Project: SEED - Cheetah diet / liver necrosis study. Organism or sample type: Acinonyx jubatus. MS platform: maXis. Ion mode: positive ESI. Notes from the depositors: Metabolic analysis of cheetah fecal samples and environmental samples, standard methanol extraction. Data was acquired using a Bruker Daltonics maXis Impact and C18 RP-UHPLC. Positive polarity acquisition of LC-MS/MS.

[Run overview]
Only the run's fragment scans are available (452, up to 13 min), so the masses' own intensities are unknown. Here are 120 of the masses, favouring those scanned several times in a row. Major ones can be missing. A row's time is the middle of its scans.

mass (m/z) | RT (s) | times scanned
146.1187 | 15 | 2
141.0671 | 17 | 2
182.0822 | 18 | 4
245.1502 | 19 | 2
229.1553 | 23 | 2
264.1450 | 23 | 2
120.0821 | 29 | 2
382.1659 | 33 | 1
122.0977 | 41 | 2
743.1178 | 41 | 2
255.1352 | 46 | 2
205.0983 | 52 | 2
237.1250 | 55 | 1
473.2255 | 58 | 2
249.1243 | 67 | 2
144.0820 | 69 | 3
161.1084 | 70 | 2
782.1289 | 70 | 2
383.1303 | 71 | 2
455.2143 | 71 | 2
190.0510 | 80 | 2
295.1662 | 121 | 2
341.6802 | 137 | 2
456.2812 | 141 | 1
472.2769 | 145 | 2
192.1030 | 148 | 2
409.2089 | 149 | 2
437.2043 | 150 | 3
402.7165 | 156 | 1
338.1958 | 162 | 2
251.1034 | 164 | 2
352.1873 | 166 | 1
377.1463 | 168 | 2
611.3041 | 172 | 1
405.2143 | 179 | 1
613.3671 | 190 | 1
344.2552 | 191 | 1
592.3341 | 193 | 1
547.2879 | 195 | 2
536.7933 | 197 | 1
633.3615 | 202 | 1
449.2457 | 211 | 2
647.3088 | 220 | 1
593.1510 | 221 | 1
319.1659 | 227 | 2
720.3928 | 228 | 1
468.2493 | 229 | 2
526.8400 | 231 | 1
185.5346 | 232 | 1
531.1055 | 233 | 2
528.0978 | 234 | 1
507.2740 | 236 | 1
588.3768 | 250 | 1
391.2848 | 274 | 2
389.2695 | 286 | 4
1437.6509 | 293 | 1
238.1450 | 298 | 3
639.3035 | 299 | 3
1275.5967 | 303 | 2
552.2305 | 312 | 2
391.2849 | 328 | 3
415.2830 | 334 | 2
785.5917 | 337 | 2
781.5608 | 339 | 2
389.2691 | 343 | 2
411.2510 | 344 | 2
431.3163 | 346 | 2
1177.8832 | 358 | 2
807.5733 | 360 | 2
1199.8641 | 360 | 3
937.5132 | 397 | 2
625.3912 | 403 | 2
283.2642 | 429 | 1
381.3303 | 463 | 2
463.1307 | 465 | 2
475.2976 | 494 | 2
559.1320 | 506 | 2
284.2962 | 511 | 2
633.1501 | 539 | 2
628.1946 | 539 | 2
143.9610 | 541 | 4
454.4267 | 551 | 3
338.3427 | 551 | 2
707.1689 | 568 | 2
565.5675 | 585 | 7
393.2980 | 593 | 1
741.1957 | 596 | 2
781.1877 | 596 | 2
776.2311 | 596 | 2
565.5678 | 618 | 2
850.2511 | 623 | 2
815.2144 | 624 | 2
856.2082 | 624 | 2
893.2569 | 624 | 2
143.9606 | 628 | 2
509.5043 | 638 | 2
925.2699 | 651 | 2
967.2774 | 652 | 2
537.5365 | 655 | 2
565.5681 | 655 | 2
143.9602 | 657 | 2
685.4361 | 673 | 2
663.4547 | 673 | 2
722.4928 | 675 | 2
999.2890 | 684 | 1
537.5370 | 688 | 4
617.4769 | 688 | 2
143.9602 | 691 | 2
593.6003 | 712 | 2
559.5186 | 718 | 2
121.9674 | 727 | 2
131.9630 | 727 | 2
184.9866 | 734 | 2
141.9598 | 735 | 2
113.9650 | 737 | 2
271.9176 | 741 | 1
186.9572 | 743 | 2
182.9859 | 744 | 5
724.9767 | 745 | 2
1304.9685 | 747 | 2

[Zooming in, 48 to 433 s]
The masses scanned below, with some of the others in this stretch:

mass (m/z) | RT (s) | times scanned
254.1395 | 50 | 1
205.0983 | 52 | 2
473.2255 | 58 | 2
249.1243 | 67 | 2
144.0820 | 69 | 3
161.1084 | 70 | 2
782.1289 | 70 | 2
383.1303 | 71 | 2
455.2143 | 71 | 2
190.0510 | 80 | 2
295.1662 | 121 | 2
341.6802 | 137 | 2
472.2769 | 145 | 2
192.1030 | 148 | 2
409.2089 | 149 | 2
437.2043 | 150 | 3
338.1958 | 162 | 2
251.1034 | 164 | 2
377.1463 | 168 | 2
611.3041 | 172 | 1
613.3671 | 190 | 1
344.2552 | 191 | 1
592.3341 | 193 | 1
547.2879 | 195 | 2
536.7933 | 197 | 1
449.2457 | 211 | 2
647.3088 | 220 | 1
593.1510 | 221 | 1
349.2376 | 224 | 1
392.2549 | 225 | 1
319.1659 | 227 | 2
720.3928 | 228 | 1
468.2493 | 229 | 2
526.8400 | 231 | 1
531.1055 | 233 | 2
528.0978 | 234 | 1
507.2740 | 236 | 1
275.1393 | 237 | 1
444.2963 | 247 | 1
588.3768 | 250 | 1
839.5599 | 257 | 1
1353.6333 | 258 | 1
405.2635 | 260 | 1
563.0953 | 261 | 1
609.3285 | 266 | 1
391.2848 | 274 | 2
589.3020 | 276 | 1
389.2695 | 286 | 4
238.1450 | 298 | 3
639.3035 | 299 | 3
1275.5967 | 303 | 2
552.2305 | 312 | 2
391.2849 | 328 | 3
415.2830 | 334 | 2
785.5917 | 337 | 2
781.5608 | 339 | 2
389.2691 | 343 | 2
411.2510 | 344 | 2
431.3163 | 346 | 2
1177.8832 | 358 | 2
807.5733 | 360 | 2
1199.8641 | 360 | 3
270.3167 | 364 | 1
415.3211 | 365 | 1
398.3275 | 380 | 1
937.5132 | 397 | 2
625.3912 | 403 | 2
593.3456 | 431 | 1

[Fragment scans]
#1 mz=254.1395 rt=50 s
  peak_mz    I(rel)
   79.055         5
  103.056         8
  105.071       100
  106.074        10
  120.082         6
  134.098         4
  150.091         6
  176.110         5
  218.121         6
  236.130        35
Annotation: Ion C13H20NO4+, likely [M+H]+ of C13H19NO4; structure open. Likely class: Benzene and substituted derivatives.
Peak formulas, by exact mass: 79.055 C6H7+ | 105.071 C8H9+ | 120.082 C8H10N+ | 236.130 C13H18NO3+ loss of H2O

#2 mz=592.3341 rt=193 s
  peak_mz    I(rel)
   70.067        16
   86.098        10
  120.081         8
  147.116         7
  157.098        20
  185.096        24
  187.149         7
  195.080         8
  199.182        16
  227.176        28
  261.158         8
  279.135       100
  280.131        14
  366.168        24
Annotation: Ion C29H46N5O8+, likely [M+H]+ of C29H45N5O8; structure open. Likely class: Polypeptides.
Peak formulas, by exact mass: 86.098 C5H12N+ | 120.081 C8H10N+ | 157.098 C7H13N2O2+ | 185.096 C11H11N3+• | 187.149 C14H19+ | 199.182 C11H23N2O+ | 227.176 C12H23N2O2+ | 261.158 C10H21N4O4+ | 279.135 C14H19N2O4+ | 280.131 C13H18N3O4+ | 366.168 C17H24N3O6+
Ranked candidates for C29H45N5O8 [M+H]+: 5% CCC(C)C(N)C(=O)NC(C(=O)NC(CO)C(=O)N1CCCC1C(=O)NC(Cc1ccc(O)cc1)C(=O)O)C(C)CC (in silico) | 4% CC(C)CC(N)C(=O)NC(CC(C)C)C(=O)NC(CO)C(=O)N1CCCC1C(=O)NC(Cc1ccc(O)cc1)C(=O)O (in silico) | 3% CCC(C)C(NC(=O)C(N)CC(C)C)C(=O)NC(CO)C(=O)N1CCCC1C(=O)NC(Cc1ccc(O)cc1)C(=O)O (in silico) | 88% not listed

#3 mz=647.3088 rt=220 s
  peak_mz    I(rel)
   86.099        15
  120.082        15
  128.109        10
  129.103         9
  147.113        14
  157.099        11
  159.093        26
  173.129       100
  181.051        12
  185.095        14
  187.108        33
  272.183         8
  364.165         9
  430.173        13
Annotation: Low-mass fragments fit 159.093 C10H11N2+, 147.113 C6H15N2O2+, 129.103 C6H13N2O+, 120.082 C8H10N+. Commonly read as 159.093 (tryptophan immonium), though other structures fit.

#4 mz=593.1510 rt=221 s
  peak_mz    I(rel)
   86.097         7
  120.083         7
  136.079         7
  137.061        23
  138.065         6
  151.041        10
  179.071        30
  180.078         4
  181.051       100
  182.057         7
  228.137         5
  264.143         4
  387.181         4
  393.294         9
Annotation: Best ion formula, uncertain: C27H29O15+.
Peak formulas, by exact mass: 137.061 C8H9O2+ | 179.071 C10H11O3+ | 181.051 C9H9O4+

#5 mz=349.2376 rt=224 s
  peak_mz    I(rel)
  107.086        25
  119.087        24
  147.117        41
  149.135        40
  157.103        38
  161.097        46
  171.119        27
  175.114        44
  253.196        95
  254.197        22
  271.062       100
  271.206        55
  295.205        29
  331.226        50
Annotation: Ion C21H33O4+, likely [M+H]+ of C21H32O4; structure open.

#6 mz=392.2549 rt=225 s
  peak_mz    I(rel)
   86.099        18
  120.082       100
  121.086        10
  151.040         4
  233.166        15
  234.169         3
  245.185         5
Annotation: Tentatively Phe-Leu-Ile, CCC(C)C(NC(=O)C(CC(C)C)NC(=O)C(N)Cc1ccccc1)C(=O)O or a related isomer (C21H33N3O4, [M+H]+). Likely class: Polypeptides.
Peak formulas, by exact mass: 120.082 C8H10N+ | 233.166 C14H21N2O+

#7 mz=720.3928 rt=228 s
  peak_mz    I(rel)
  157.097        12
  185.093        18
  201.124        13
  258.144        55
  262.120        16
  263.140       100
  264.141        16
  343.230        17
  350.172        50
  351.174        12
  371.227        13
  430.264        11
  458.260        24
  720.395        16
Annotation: Ion C34H54N7O10+, likely [M+H]+ of C34H53N7O10; structure open. Likely class: Polypeptides.
Peak formulas, by exact mass: 157.097 C7H13N2O2+ | 185.093 C8H13N2O3+ | 201.124 C9H17N2O3+ | 258.144 C6H20N5O6+ | 262.120 C13H16N3O3+ | 263.140 C14H19N2O3+ | 720.395 precursor

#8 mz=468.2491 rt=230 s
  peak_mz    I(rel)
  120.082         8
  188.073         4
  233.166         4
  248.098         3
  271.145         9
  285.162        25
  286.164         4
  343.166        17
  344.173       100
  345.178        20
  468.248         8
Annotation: Composition C26H34N3O5+; not identified further. Possibly formed in the source.

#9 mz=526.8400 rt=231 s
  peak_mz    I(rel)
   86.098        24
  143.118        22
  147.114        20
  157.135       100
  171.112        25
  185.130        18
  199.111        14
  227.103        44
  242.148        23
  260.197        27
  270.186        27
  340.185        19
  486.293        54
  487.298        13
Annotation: Low-mass fragments fit 157.135 C8H17N2O+, 147.114 C6H15N2O2+.

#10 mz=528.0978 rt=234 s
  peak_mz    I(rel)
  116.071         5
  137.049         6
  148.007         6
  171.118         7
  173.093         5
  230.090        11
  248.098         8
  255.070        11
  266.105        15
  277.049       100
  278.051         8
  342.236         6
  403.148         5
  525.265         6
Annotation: Low-mass fragments fit 173.093 C7H13N2O3+, 171.118 C13H15+.

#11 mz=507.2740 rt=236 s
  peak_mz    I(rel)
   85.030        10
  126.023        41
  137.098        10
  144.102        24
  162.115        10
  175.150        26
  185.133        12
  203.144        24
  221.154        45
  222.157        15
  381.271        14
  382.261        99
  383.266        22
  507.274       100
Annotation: Best ion formula, uncertain: C23H43N2O8S+.
Peak formulas, by exact mass: 85.030 C4H5O2+ | 126.023 C2H8NO3S+ | 144.102 C7H14NO2+ | 175.150 C13H19+ | 185.133 C14H17+ | 203.144 C14H19O+ | 221.154 C14H21O2+ | 381.271 C19H41O5S+ | 382.261 C21H36NO5+

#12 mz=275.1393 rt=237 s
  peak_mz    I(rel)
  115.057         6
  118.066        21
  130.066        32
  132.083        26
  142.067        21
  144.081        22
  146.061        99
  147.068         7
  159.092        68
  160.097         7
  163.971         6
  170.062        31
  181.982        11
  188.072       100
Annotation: Ion C15H19N2O3+, likely [M+H]+ of C15H18N2O3; structure open. Likely class: Carboxylic acids and derivatives.
Peak formulas, by exact mass: 118.066 C8H8N+ | 130.066 C9H8N+ | 142.067 C10H8N+ | 144.081 C10H10N+ | 146.061 C9H8NO+ | 159.092 C10H11N2+ | 188.072 C11H10NO2+ loss of C4H9NO
Ranked candidates for C15H18N2O3 [M+H]+: 7% C4:0 N-Acyl Tryptophan, CCCC(=O)NC(Cc1c[nH]c2ccccc12)C(=O)O (in silico) | 5% 3-(1H-indol-3-yl)-2-(2-methylpropanamido)propanoic acid, CC(C)C(=O)NC(Cc1c[nH]c2ccccc12)C(=O)O | 88% not listed

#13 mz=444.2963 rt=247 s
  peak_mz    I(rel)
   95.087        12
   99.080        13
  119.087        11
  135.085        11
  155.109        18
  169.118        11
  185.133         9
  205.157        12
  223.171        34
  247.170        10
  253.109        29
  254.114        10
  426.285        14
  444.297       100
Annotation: Best ion formula, uncertain: C23H42NO7+.

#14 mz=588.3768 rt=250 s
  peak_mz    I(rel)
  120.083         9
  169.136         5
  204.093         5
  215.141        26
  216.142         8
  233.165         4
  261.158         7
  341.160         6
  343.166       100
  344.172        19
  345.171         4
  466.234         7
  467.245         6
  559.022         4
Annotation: Ion C31H50N5O6+, likely [M+H]+ of C31H49N5O6; structure open.
Peak formulas, by exact mass: 215.141 C10H19N2O3+ | 261.158 C10H21N4O4+
Ranked candidates for C31H49N5O6 [M+H]+: 7% CCC(C)C(NC(=O)C(N)Cc1ccccc1)C(=O)NC(C(=O)N1CCCC1C(=O)NC(C(=O)O)C(C)C)C(C)CC (in silico) | 5% CC(C)CC(NC(=O)C(N)Cc1ccccc1)C(=O)NC(CC(C)C)C(=O)N1CCCC1C(=O)NC(C(=O)O)C(C)C (in silico) | 88% not listed

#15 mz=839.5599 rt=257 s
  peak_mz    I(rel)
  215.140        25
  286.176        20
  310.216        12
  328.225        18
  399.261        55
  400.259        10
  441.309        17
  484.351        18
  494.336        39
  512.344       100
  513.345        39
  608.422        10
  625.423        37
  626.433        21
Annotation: Best ion formula, uncertain: C48H80NaO10+. A better scan would help confirm this.

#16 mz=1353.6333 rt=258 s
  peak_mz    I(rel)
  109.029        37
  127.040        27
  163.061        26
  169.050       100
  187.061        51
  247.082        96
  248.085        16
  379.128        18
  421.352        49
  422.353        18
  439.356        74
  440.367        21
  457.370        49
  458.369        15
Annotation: Ion C63H101O31+, likely [M+H]+ of C63H100O31; structure open. Likely class: Organooxygen compounds.
Peak formulas, by exact mass: 109.029 C6H5O2+ | 127.040 C6H7O3+ | 163.061 C6H11O5+ | 169.050 C8H9O4+ | 187.061 C8H11O5+ | 247.082 C10H15O7+ | 379.128 C15H23O11+ | 421.352 C30H45O+ | 440.367 C30H48O2+• | 457.370 C30H49O3+
Ranked candidates for C63H100O31 [M+H]+: 7% CC(=O)OCC1OC(OC2C(O)COC(OC3C(O)C(C)(C)CC4C5=CCC6C7(C)CCC(OC8OC(C(=O)O)C(O)C(O)C8OC8OC(CO)C(O)C(O)C8OC8OC(CO)C(O)C(O)C8O)C(C)(CO)C7CCC6(C)C5(C)CCC43C)C2O)C(O)C(O)C1OC(C)=O (in silico) | 5% CC(=O)OCC1OC(OC2C(O)COC(OC3C(O)C(C)(C)CC4C5=CCC6C7(C)CCC(OC8OC(C(=O)O)C(O)C(O)C8OC8OC(CO)C(O)C(O)C8OC8OC(CO)C(O)C(O)C8O)C(C)(CO)C7CCC6(C)C5(C)CCC43C)C2O)C(O)C(OC(C)=O)C1O (in silico) | 88% not listed

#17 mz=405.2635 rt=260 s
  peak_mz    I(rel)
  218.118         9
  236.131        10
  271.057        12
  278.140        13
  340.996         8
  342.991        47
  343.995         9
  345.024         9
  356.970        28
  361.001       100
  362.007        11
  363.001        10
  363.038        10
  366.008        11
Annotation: Best ion formula, uncertain: C24H37O5+. A better scan would help confirm this. Some main peaks are unassigned, so the spectrum may be mixed.

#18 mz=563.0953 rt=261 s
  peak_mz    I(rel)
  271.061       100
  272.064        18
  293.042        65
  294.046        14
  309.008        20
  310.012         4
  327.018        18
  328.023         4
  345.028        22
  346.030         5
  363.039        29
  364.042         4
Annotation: Composition C30H20NaO10+; not identified further.

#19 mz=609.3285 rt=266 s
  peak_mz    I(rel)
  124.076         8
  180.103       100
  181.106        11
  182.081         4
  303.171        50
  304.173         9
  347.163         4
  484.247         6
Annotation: Ion C33H45N4O7+, likely [M+H]+ of C33H44N4O7; structure open. Likely class: Tetrapyrroles and derivatives.
Peak formulas, by exact mass: 124.076 C7H10NO+ | 180.103 C10H14NO2+ | 303.171 C17H23N2O3+ | 347.163 C18H23N2O5+ | 484.247 C26H34N3O6+

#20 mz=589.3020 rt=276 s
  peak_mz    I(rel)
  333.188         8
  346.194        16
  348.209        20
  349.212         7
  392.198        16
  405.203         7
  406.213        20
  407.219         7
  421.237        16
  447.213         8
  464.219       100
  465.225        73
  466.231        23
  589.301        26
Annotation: Ion C33H41N4O6+, likely [M+H]+ of C33H40N4O6; structure open. Likely class: Tetrapyrroles and derivatives.
Peak formulas, by exact mass: 333.188 C23H25O2+ | 346.194 C22H24N3O+ | 348.209 C22H26N3O+ | 392.198 C23H26N3O3+ | 405.203 C21H29N2O6+ | 421.237 C22H33N2O6+ | 464.219 C26H30N3O5+ | 589.301 precursor
Ranked candidates for C33H40N4O6 [M+H]+: 13% CC=C1C(=CC2=NC(=Cc3[nH]c(CC4NC(=O)C(CC)=C4C)c(C)c3CCC(=O)O)C(CCC(=O)O)=C2C)NC(=O)C1C (in silico) | 87% not listed

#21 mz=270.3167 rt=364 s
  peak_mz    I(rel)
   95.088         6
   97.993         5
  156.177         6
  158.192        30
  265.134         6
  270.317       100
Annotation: Composition C18H40N+; not identified further. Likely class: Organonitrogen compounds.
Peak formulas, by exact mass: 158.192 C10H24N+ | 270.317 precursor

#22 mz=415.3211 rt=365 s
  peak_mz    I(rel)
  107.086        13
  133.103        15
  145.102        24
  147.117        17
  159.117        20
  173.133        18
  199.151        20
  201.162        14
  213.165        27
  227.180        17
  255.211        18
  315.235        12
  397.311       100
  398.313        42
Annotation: C27H46O5, seen as [M+H-2H2O]+. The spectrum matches trihydroxycholestanoic acid, CC(CCCC(C)C1CCC2C3C(O)CC4CC(O)CCC4(C)C3CC(O)C12C)C(=O)O (MSI level 2).
Peak formulas, by exact mass: 107.086 C8H11+ | 133.103 C10H13+ | 145.102 C11H13+ | 173.133 C13H17+ | 199.151 C15H19+ | 213.165 C16H21+ | 227.180 C17H23+ | 255.211 C19H27+ | 315.235 C21H31O2+ | 397.311 C27H41O2+ loss of H2O

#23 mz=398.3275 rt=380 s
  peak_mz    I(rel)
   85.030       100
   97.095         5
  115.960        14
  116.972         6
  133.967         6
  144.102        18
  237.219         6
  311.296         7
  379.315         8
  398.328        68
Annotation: Ion C23H44NO4+, likely [M]+ of C23H44NO4; structure open. Likely class: Fatty Acyls.
Peak formulas, by exact mass: 85.030 C4H5O2+ | 144.102 C7H14NO2+ | 311.296 C20H39O2+ loss of C3H5NO2 | 398.328 precursor

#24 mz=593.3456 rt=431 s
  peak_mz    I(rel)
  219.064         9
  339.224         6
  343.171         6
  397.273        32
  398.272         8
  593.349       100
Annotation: Ion C34H50NaO7+, likely [M+Na]+ of C34H50O7; structure open.
Peak formulas, by exact mass: 219.064 C10H12NaO4+ | 343.171 C22H24NaO2+ | 397.273 C24H38NaO3+ | 593.349 precursor

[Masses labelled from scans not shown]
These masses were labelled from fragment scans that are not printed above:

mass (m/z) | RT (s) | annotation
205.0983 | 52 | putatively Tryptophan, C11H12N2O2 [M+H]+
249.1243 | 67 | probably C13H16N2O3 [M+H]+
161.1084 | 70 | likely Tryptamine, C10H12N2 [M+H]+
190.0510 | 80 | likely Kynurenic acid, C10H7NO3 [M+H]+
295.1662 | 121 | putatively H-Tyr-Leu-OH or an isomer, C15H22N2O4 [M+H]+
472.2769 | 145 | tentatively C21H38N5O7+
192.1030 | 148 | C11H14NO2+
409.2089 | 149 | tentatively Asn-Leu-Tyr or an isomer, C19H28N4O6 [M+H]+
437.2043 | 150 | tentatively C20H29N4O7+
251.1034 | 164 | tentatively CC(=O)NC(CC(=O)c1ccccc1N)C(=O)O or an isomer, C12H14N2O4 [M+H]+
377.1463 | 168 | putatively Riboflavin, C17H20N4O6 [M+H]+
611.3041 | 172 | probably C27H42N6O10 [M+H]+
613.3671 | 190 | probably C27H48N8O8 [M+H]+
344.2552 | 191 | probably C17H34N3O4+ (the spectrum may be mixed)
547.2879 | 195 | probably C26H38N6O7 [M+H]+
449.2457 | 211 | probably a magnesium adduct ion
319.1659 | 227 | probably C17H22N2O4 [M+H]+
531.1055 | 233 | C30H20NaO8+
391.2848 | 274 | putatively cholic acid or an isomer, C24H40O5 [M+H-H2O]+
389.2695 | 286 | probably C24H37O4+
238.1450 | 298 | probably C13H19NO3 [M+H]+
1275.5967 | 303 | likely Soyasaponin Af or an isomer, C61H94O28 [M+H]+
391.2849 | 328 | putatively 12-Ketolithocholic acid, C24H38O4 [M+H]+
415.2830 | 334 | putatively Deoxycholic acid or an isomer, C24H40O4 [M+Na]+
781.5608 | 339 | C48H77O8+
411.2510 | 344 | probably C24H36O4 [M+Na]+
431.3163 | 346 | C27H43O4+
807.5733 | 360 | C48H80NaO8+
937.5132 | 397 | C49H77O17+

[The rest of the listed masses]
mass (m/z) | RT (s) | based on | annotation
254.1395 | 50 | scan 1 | probably C13H19NO4 [M+H]+
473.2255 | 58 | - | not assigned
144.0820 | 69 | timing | probably [M+H-NH3]+ of the molecule that gives 161.1084 (likely Tryptamine)
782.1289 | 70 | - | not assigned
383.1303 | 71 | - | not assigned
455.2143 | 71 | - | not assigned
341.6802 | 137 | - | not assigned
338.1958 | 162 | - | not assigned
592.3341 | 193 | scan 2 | probably C29H45N5O8 [M+H]+
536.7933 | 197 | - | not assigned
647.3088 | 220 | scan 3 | not assigned
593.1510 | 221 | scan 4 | tentatively C27H29O15+
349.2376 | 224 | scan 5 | probably C21H32O4 [M+H]+
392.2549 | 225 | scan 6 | tentatively Phe-Leu-Ile or an isomer, C21H33N3O4 [M+H]+
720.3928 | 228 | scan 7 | probably C34H53N7O10 [M+H]+
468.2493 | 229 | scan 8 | probably C26H34N3O5+
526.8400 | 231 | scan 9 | not assigned
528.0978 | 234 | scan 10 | not assigned
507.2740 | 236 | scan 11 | tentatively C23H43N2O8S+
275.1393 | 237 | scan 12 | probably C15H18N2O3 [M+H]+
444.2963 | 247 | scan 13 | tentatively C23H42NO7+
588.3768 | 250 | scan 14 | probably C31H49N5O6 [M+H]+
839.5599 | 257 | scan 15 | tentatively C48H80NaO10+
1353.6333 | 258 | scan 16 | probably C63H100O31 [M+H]+
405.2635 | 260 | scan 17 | tentatively C24H37O5+ (the spectrum may be mixed)
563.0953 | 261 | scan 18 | probably C30H20NaO10+
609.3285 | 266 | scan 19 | probably C33H44N4O7 [M+H]+
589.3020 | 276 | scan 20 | probably C33H40N4O6 [M+H]+
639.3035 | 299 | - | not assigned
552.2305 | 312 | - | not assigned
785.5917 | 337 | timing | probably [2M+H]+ of the molecule that gives 415.2830 (putatively Deoxycholic acid or an isomer)
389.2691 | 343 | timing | probably [M+H]+ of the molecule that gives 411.2510 (C24H36O4)
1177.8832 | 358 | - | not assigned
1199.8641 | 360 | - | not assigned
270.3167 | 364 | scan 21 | C18H40N+
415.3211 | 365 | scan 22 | putatively trihydroxycholestanoic acid, C27H46O5 [M+H-2H2O]+
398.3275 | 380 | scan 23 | probably C23H44NO4 [M]+
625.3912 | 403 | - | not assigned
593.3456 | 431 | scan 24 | probably C34H50O7 [M+Na]+

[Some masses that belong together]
- At 70 s, 2 masses probably come from one molecule, likely Tryptamine (C10H12N2): 161.1084 [M+H]+ and 144.0820 [M+H-NH3]+.
- At 334 s, 2 masses probably come from one molecule, putatively Deoxycholic acid or an isomer (C24H40O4): 415.2830 [M+Na]+ and 785.5917 [2M+H]+.
- At 344 s, 2 masses probably come from one molecule, C24H36O4: 411.2510 [M+Na]+ and 389.2691 [M+H]+.